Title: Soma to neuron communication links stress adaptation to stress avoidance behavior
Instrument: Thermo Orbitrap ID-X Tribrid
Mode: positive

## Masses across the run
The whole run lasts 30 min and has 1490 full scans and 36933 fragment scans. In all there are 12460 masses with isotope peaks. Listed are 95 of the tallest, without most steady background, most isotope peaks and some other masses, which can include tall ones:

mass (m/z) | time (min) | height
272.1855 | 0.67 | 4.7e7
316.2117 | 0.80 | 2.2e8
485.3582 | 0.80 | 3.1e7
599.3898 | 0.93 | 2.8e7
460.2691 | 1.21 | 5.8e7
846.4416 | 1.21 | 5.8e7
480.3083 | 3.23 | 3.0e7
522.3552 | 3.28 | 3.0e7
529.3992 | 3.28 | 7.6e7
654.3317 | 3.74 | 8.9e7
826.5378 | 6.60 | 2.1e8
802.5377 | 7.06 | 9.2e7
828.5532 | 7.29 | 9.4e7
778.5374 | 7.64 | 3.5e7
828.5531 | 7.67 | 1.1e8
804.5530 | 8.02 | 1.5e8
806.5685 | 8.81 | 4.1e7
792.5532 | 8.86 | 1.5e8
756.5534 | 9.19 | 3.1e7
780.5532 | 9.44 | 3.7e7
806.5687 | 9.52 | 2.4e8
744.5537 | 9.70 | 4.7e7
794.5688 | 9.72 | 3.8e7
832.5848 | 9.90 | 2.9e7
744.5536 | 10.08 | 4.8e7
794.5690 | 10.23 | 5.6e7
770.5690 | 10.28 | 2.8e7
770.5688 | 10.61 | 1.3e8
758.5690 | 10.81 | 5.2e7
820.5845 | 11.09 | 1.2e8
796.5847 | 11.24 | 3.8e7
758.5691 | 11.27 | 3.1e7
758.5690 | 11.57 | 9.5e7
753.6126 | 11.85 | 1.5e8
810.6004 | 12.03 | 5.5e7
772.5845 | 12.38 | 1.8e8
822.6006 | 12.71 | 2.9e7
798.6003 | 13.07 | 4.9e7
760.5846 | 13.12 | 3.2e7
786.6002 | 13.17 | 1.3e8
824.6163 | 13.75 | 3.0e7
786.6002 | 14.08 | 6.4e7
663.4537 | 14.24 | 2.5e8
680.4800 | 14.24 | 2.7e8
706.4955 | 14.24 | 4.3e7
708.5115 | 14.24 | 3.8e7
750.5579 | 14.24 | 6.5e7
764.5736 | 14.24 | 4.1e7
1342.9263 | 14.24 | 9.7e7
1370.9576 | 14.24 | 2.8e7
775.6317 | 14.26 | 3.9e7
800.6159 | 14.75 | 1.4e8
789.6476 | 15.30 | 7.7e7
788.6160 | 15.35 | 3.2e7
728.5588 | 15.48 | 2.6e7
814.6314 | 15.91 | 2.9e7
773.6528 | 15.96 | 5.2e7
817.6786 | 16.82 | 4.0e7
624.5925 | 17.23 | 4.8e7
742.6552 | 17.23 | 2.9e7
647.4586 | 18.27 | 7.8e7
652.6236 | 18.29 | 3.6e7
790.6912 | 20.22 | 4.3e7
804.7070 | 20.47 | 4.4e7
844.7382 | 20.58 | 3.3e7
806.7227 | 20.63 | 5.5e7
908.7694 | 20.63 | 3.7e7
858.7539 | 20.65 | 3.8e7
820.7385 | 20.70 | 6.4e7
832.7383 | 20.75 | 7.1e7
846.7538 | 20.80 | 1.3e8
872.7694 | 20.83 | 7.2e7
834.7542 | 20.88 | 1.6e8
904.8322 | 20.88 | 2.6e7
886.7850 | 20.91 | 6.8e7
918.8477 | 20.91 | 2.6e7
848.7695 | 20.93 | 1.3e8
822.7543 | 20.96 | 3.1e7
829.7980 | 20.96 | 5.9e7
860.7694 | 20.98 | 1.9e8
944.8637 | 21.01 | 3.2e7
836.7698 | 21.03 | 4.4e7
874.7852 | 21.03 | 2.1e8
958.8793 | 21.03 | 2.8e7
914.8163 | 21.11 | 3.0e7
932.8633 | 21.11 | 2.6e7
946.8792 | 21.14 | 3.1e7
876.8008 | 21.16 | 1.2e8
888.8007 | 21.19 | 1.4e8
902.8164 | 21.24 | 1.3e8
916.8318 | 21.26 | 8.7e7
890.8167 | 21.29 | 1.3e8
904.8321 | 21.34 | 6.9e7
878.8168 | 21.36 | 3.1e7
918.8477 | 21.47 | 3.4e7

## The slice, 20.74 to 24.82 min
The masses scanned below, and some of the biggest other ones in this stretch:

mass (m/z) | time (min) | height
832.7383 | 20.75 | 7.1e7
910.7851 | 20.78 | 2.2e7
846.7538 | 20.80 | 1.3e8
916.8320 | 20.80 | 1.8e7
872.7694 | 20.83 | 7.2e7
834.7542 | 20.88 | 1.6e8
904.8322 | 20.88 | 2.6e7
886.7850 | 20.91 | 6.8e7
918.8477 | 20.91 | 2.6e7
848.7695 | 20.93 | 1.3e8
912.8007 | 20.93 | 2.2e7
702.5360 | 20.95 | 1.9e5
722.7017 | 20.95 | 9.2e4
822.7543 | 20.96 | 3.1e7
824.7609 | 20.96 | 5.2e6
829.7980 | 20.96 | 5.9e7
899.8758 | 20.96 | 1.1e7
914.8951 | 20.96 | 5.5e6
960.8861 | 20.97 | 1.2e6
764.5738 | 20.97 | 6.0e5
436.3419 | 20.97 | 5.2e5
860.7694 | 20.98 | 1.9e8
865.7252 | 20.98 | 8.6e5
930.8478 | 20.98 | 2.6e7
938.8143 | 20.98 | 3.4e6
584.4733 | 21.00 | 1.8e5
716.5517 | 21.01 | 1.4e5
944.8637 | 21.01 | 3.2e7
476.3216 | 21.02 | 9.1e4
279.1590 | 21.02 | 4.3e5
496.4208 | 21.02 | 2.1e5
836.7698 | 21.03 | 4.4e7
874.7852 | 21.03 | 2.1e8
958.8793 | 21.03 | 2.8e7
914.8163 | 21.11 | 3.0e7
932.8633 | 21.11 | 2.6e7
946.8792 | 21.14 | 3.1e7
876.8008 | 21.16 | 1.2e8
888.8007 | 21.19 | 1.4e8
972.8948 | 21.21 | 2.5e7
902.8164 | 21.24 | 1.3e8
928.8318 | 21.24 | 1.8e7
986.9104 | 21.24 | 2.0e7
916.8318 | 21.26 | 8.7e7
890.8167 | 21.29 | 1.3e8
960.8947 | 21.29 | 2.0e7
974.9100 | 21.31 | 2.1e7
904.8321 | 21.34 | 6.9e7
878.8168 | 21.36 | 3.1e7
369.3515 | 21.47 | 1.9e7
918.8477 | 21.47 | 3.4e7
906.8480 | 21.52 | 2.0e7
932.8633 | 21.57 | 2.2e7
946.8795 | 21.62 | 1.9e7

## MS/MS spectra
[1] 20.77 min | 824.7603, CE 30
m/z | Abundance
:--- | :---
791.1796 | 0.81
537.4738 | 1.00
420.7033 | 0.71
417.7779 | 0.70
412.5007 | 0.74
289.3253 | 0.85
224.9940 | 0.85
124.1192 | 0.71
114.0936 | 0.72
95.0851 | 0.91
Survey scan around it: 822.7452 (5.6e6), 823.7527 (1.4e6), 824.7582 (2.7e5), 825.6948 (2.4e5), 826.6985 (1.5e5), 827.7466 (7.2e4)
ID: The ion is C51H100NO6+. The selected precursor is its M+2 isotope peak.

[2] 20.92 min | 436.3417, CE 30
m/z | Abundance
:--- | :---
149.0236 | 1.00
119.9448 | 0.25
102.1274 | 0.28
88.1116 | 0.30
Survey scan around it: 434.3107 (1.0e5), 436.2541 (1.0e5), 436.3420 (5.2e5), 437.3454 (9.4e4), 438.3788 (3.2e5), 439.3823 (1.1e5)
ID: Best ion formula, uncertain: C26H46NO4+. A better scan would help confirm this. Estimated probability 0.88.
Fragment ions:
  149.0236: C8H5O3+

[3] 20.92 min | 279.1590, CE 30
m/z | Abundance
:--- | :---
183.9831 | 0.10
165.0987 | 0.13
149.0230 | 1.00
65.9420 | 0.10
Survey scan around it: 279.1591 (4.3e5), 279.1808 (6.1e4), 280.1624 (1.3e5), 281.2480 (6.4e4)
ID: The ion is C16H23O4+. Estimated probability 0.91. Class: Benzene and substituted derivatives.
Ranked candidates for C16H22O4 [M+H]+:
  0.26 Dibutyl phthalate, CCCCOC(=O)c1ccccc1C(=O)OCCCC
  0.05 Diisobutyl phthalate, CC(C)COC(=O)c1ccccc1C(=O)OCC(C)C
  0.04 Octyl hydrogen phthalate, CCCCCCCCOC(=O)c1ccccc1C(=O)O
  0.65 something else
Fragment ions:
  149.0230: C8H5O3+ loss of C8H18O

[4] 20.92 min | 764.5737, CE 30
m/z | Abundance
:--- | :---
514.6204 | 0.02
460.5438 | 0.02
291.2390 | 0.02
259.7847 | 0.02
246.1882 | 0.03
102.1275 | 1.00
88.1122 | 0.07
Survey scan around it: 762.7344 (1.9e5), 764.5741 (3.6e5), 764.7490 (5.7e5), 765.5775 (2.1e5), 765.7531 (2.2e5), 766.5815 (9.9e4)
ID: Fragments with one fitting formula: 102.1275 C6H16N+, 88.1122 C5H14N+. The spectrum may be mixed.

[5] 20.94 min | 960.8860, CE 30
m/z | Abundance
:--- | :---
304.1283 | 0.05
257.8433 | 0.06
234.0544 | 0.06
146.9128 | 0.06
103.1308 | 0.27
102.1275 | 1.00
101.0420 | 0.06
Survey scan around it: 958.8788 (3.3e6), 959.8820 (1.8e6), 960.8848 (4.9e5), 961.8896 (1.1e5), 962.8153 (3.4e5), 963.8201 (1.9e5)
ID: Best ion formula, uncertain: C61H116NO6+. The selected precursor is its M+2 isotope peak. Estimated probability 0.86.

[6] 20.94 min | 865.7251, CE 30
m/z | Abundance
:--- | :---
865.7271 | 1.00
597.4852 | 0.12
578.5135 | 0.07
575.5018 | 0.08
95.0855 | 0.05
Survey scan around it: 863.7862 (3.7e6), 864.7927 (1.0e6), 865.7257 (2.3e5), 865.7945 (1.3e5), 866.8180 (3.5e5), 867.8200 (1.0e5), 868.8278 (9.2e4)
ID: Best ion formula, uncertain: C54H98NaO6+.
Fragment ions:
  95.0855: C7H11+
  575.5018: C37H67O4+
  865.7271: C54H98NaO6+ (precursor)

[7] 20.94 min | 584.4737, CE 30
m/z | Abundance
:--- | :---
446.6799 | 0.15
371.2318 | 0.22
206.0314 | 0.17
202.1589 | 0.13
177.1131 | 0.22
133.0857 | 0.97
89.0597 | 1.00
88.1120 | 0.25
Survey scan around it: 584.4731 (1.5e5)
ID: The ion is C30H66NO9+. Estimated probability 0.97. Class: Organooxygen compounds.
Fragment ions:
  89.0597: C4H9O2+
  133.0857: C6H13O3+
  202.1589: C14H20N+

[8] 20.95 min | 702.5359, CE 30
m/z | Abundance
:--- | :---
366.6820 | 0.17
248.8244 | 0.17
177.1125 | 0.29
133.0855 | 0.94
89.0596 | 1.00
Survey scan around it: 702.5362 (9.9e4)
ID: Likely formula C35H72O12 ([M+NH4]+, ion C35H76NO12+). Estimated probability 0.81.
Ranked candidates for C35H72O12 [M+NH4]+:
  0.49 CCCCCCCCCCCCCOCCOCCOCCOCCOCCOCCOCCOCCOCCOCCOCCO
  0.03 CC(C)CCCCCCCCCCOCCOCCOCCOCCOCCOCCOCCOCCOCCOCCOCCO
  0.48 something else
Fragment ions:
  89.0596: C4H9O2+
  133.0855: C6H13O3+
  177.1125: C8H17O4+

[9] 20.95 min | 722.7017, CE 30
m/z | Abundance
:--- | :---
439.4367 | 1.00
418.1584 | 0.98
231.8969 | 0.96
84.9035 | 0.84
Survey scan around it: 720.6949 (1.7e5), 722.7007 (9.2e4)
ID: Best ion formula, uncertain: C46H92NO4+. A better scan would help confirm this. Some main peaks are unassigned, so the spectrum may be mixed.

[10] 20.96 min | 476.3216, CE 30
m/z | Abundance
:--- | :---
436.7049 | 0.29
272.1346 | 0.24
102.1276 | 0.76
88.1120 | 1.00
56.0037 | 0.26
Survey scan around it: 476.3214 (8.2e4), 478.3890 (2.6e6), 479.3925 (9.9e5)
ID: Fragments with one fitting formula: 102.1276 C6H16N+, 88.1120 C5H14N+.

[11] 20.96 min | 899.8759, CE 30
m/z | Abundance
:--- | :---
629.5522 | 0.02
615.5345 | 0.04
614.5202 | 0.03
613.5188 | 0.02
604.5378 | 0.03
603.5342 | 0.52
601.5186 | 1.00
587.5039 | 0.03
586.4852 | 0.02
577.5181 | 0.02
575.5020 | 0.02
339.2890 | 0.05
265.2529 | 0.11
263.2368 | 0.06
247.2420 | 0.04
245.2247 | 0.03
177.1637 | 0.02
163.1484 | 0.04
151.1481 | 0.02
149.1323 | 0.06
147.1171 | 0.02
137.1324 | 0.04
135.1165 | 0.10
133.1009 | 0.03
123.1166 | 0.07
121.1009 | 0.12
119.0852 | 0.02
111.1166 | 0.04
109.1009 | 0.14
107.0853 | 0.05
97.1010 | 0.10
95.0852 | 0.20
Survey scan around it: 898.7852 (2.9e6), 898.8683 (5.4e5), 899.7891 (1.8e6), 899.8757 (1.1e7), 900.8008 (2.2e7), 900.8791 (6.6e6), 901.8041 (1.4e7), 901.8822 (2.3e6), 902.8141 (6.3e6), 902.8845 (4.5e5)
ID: Fragments with one fitting formula: 149.1323 C11H17+, 135.1165 C10H15+, 123.1166 C9H15+, 121.1009 C9H13+, 109.1009 C8H13+, 97.1010 C7H13+, 95.0852 C7H11+.

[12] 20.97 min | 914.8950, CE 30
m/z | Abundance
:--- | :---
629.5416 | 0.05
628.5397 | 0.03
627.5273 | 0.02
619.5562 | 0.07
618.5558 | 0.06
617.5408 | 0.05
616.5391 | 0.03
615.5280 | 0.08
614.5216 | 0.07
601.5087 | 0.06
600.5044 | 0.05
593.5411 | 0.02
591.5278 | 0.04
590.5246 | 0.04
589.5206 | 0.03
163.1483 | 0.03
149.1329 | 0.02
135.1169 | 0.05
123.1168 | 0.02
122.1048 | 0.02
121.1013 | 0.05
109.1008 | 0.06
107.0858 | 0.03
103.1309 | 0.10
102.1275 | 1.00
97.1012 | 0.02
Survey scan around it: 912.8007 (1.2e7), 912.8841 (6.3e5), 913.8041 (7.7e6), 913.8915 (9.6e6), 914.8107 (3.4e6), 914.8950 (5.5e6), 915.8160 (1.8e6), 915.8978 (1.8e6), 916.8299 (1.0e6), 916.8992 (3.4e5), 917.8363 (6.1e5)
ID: Fragments with one fitting formula: 121.1013 C9H13+, 109.1008 C8H13+, 102.1275 C6H16N+.

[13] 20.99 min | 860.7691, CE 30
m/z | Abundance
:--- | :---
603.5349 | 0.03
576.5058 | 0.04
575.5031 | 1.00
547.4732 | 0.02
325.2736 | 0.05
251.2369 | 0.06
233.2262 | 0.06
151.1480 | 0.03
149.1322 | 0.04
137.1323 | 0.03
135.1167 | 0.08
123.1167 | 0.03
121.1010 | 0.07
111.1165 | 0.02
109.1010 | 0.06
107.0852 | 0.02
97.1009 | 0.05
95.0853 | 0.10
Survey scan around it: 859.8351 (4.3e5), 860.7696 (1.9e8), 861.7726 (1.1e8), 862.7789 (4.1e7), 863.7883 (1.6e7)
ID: Level 3: TG 51:3 | C54H98O6 | [M+NH4]+. Sum composition; the individual chains are not resolved.
Fragment ions:
  95.0853: C7H11+
  97.1009: C7H13+
  109.1010: C8H13+
  121.1010: C9H13+
  135.1167: C10H15+
  149.1322: C11H17+
  233.2262: C17H29+
  251.2369: C17H31O+
  325.2736: C20H37O3+
  575.5031: C37H67O4+

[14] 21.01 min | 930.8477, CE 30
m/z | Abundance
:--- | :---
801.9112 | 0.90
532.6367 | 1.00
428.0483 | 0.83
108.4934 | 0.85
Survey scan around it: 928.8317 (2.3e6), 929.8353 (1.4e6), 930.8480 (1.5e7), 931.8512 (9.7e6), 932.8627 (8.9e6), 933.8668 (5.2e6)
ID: Best ion formula, uncertain: C59H112NO6+.

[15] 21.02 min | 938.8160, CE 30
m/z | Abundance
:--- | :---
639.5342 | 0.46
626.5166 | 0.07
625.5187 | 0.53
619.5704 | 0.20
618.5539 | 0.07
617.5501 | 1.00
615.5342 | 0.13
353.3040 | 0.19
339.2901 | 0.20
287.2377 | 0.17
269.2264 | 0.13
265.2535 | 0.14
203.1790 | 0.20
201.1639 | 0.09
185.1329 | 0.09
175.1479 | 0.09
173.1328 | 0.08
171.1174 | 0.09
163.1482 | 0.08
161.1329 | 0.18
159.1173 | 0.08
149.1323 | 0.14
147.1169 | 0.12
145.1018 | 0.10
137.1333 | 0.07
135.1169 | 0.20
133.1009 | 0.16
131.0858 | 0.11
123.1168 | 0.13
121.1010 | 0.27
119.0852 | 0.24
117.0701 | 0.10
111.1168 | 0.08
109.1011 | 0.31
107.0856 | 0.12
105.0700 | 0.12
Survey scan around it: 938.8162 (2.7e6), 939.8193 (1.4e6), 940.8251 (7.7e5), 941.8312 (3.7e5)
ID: Likely formula C60H104O6 ([M+NH4]+, ion C60H108NO6+). Estimated probability 1.00.
Fragment ions:
  105.0700: C8H9+
  107.0856: C8H11+
  109.1011: C8H13+
  111.1168: C8H15+
  117.0701: C9H9+
  119.0852: C9H11+
  121.1010: C9H13+
  123.1168: C9H15+
  131.0858: C10H11+
  133.1009: C10H13+
  135.1169: C10H15+
  145.1018: C11H13+
  147.1169: C11H15+
  149.1323: C11H17+
  159.1173: C12H15+
  161.1329: C12H17+
  163.1482: C12H19+
  171.1174: C13H15+
  173.1328: C13H17+
  175.1479: C13H19+
  185.1329: C14H17+
  201.1639: C15H21+
  203.1790: C15H23+
  269.2264: C20H29+
  353.3040: C22H41O3+
  615.5342: C40H71O4+
  617.5501: C40H73O4+
  625.5187: C41H69O4+
  639.5342: C42H71O4+

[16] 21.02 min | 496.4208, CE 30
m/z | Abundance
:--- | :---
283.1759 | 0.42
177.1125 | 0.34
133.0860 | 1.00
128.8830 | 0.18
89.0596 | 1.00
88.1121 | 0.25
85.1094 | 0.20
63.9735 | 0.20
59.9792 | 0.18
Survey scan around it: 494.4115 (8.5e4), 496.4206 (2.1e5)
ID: The ion is C26H58NO7+. Estimated probability 0.92.

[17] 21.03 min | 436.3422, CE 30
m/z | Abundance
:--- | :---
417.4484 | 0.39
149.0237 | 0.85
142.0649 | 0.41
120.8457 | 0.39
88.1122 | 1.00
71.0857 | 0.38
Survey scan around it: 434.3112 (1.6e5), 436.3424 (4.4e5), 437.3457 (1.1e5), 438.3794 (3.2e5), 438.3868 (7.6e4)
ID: The ion is C26H46NO4+. Estimated probability 0.99.
Fragment ions:
  71.0857: C5H11+
  149.0237: C8H5O3+

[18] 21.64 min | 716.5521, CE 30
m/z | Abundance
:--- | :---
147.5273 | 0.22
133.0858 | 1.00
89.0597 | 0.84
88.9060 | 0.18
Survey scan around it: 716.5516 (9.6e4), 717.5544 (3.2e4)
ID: Likely formula C36H74O12 ([M+NH4]+, ion C36H78NO12+). Estimated probability 0.72.
Fragment ions:
  89.0597: C4H9O2+
  133.0858: C6H13O3+

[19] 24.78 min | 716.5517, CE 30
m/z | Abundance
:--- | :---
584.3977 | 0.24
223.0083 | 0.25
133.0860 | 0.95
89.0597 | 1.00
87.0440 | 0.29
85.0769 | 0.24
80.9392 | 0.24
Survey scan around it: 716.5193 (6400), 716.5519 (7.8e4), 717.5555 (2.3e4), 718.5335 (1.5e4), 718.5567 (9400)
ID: Likely formula C36H74O12 ([M+NH4]+, ion C36H78NO12+). Estimated probability 0.83.
Ranked candidates for C36H74O12 [M+NH4]+:
  0.27 CCCCCCCCCCCCCCOCCOCCOCCOCCOCCOCCOCCOCCOCCOCCOCCO
  0.73 something else
Fragment ions:
  87.0440: C4H7O2+
  89.0597: C4H9O2+
  133.0860: C6H13O3+
  223.0083: C6H7O9+

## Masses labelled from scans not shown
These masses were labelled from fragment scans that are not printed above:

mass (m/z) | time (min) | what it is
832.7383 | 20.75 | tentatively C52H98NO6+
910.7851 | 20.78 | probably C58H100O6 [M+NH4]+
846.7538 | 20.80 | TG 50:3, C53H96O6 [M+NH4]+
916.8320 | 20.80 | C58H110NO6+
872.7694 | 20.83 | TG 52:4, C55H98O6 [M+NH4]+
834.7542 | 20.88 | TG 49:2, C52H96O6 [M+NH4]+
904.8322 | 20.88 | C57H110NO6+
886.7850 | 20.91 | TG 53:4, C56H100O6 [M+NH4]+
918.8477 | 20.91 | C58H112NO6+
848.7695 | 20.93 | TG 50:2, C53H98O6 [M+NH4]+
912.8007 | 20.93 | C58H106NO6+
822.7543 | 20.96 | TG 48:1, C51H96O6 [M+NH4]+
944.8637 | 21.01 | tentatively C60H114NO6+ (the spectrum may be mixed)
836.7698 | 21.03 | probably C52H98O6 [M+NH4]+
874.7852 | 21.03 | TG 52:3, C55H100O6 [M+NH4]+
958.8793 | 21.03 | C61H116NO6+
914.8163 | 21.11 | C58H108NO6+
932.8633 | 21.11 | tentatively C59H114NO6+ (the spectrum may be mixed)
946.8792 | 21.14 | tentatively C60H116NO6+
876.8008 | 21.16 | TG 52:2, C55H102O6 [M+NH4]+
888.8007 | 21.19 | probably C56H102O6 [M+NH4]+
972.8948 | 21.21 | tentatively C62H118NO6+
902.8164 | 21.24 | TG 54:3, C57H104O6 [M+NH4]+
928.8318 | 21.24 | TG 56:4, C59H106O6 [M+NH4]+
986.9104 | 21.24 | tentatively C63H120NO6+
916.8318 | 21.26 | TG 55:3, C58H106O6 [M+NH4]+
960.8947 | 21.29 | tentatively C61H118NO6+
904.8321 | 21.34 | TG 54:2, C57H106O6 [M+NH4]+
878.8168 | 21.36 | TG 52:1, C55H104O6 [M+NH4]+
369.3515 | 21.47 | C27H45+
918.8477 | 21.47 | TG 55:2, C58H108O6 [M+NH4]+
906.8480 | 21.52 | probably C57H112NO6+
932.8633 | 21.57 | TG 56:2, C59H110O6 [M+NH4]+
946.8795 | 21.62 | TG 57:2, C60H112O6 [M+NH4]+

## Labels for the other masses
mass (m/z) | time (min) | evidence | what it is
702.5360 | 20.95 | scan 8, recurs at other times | probably C35H72O12 [M+NH4]+ (perhaps background, or a peak's tail)
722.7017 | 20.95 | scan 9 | tentatively C46H92NO4+ (the spectrum may be mixed)
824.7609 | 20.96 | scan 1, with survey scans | probably an isotope peak of 822.7543
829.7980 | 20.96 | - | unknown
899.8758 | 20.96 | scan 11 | unknown
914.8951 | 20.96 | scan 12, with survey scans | probably an isotope peak of 913.8914
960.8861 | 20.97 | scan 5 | perhaps an isotope peak of C61H116NO6+
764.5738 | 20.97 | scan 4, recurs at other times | unknown (perhaps background, or a peak's tail)
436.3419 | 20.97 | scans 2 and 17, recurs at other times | tentatively C26H46NO4+ (perhaps background, or a peak's tail)
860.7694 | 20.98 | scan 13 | TG 51:3, C54H98O6 [M+NH4]+
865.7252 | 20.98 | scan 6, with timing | probably [M+Na]+ of the molecule that gives 860.7694 (TG 51:3)
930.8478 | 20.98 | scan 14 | tentatively C59H112NO6+
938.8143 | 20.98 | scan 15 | probably C60H104O6 [M+NH4]+
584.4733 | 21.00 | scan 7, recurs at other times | C30H66NO9+ (perhaps background, or a peak's tail)
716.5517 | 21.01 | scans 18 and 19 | probably C36H74O12 [M+NH4]+
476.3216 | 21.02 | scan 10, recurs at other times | unknown (perhaps background, or a peak's tail)
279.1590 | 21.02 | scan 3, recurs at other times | C16H23O4+ (perhaps background, or a peak's tail)
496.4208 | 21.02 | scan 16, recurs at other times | C26H58NO7+ (perhaps background, or a peak's tail)
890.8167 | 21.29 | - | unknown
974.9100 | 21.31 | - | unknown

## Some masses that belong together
- At 20.98 min, 2 masses probably come from one molecule, TG 51:3 (C54H98O6): 860.7694 [M+NH4]+ and 865.7252 [M+Na]+.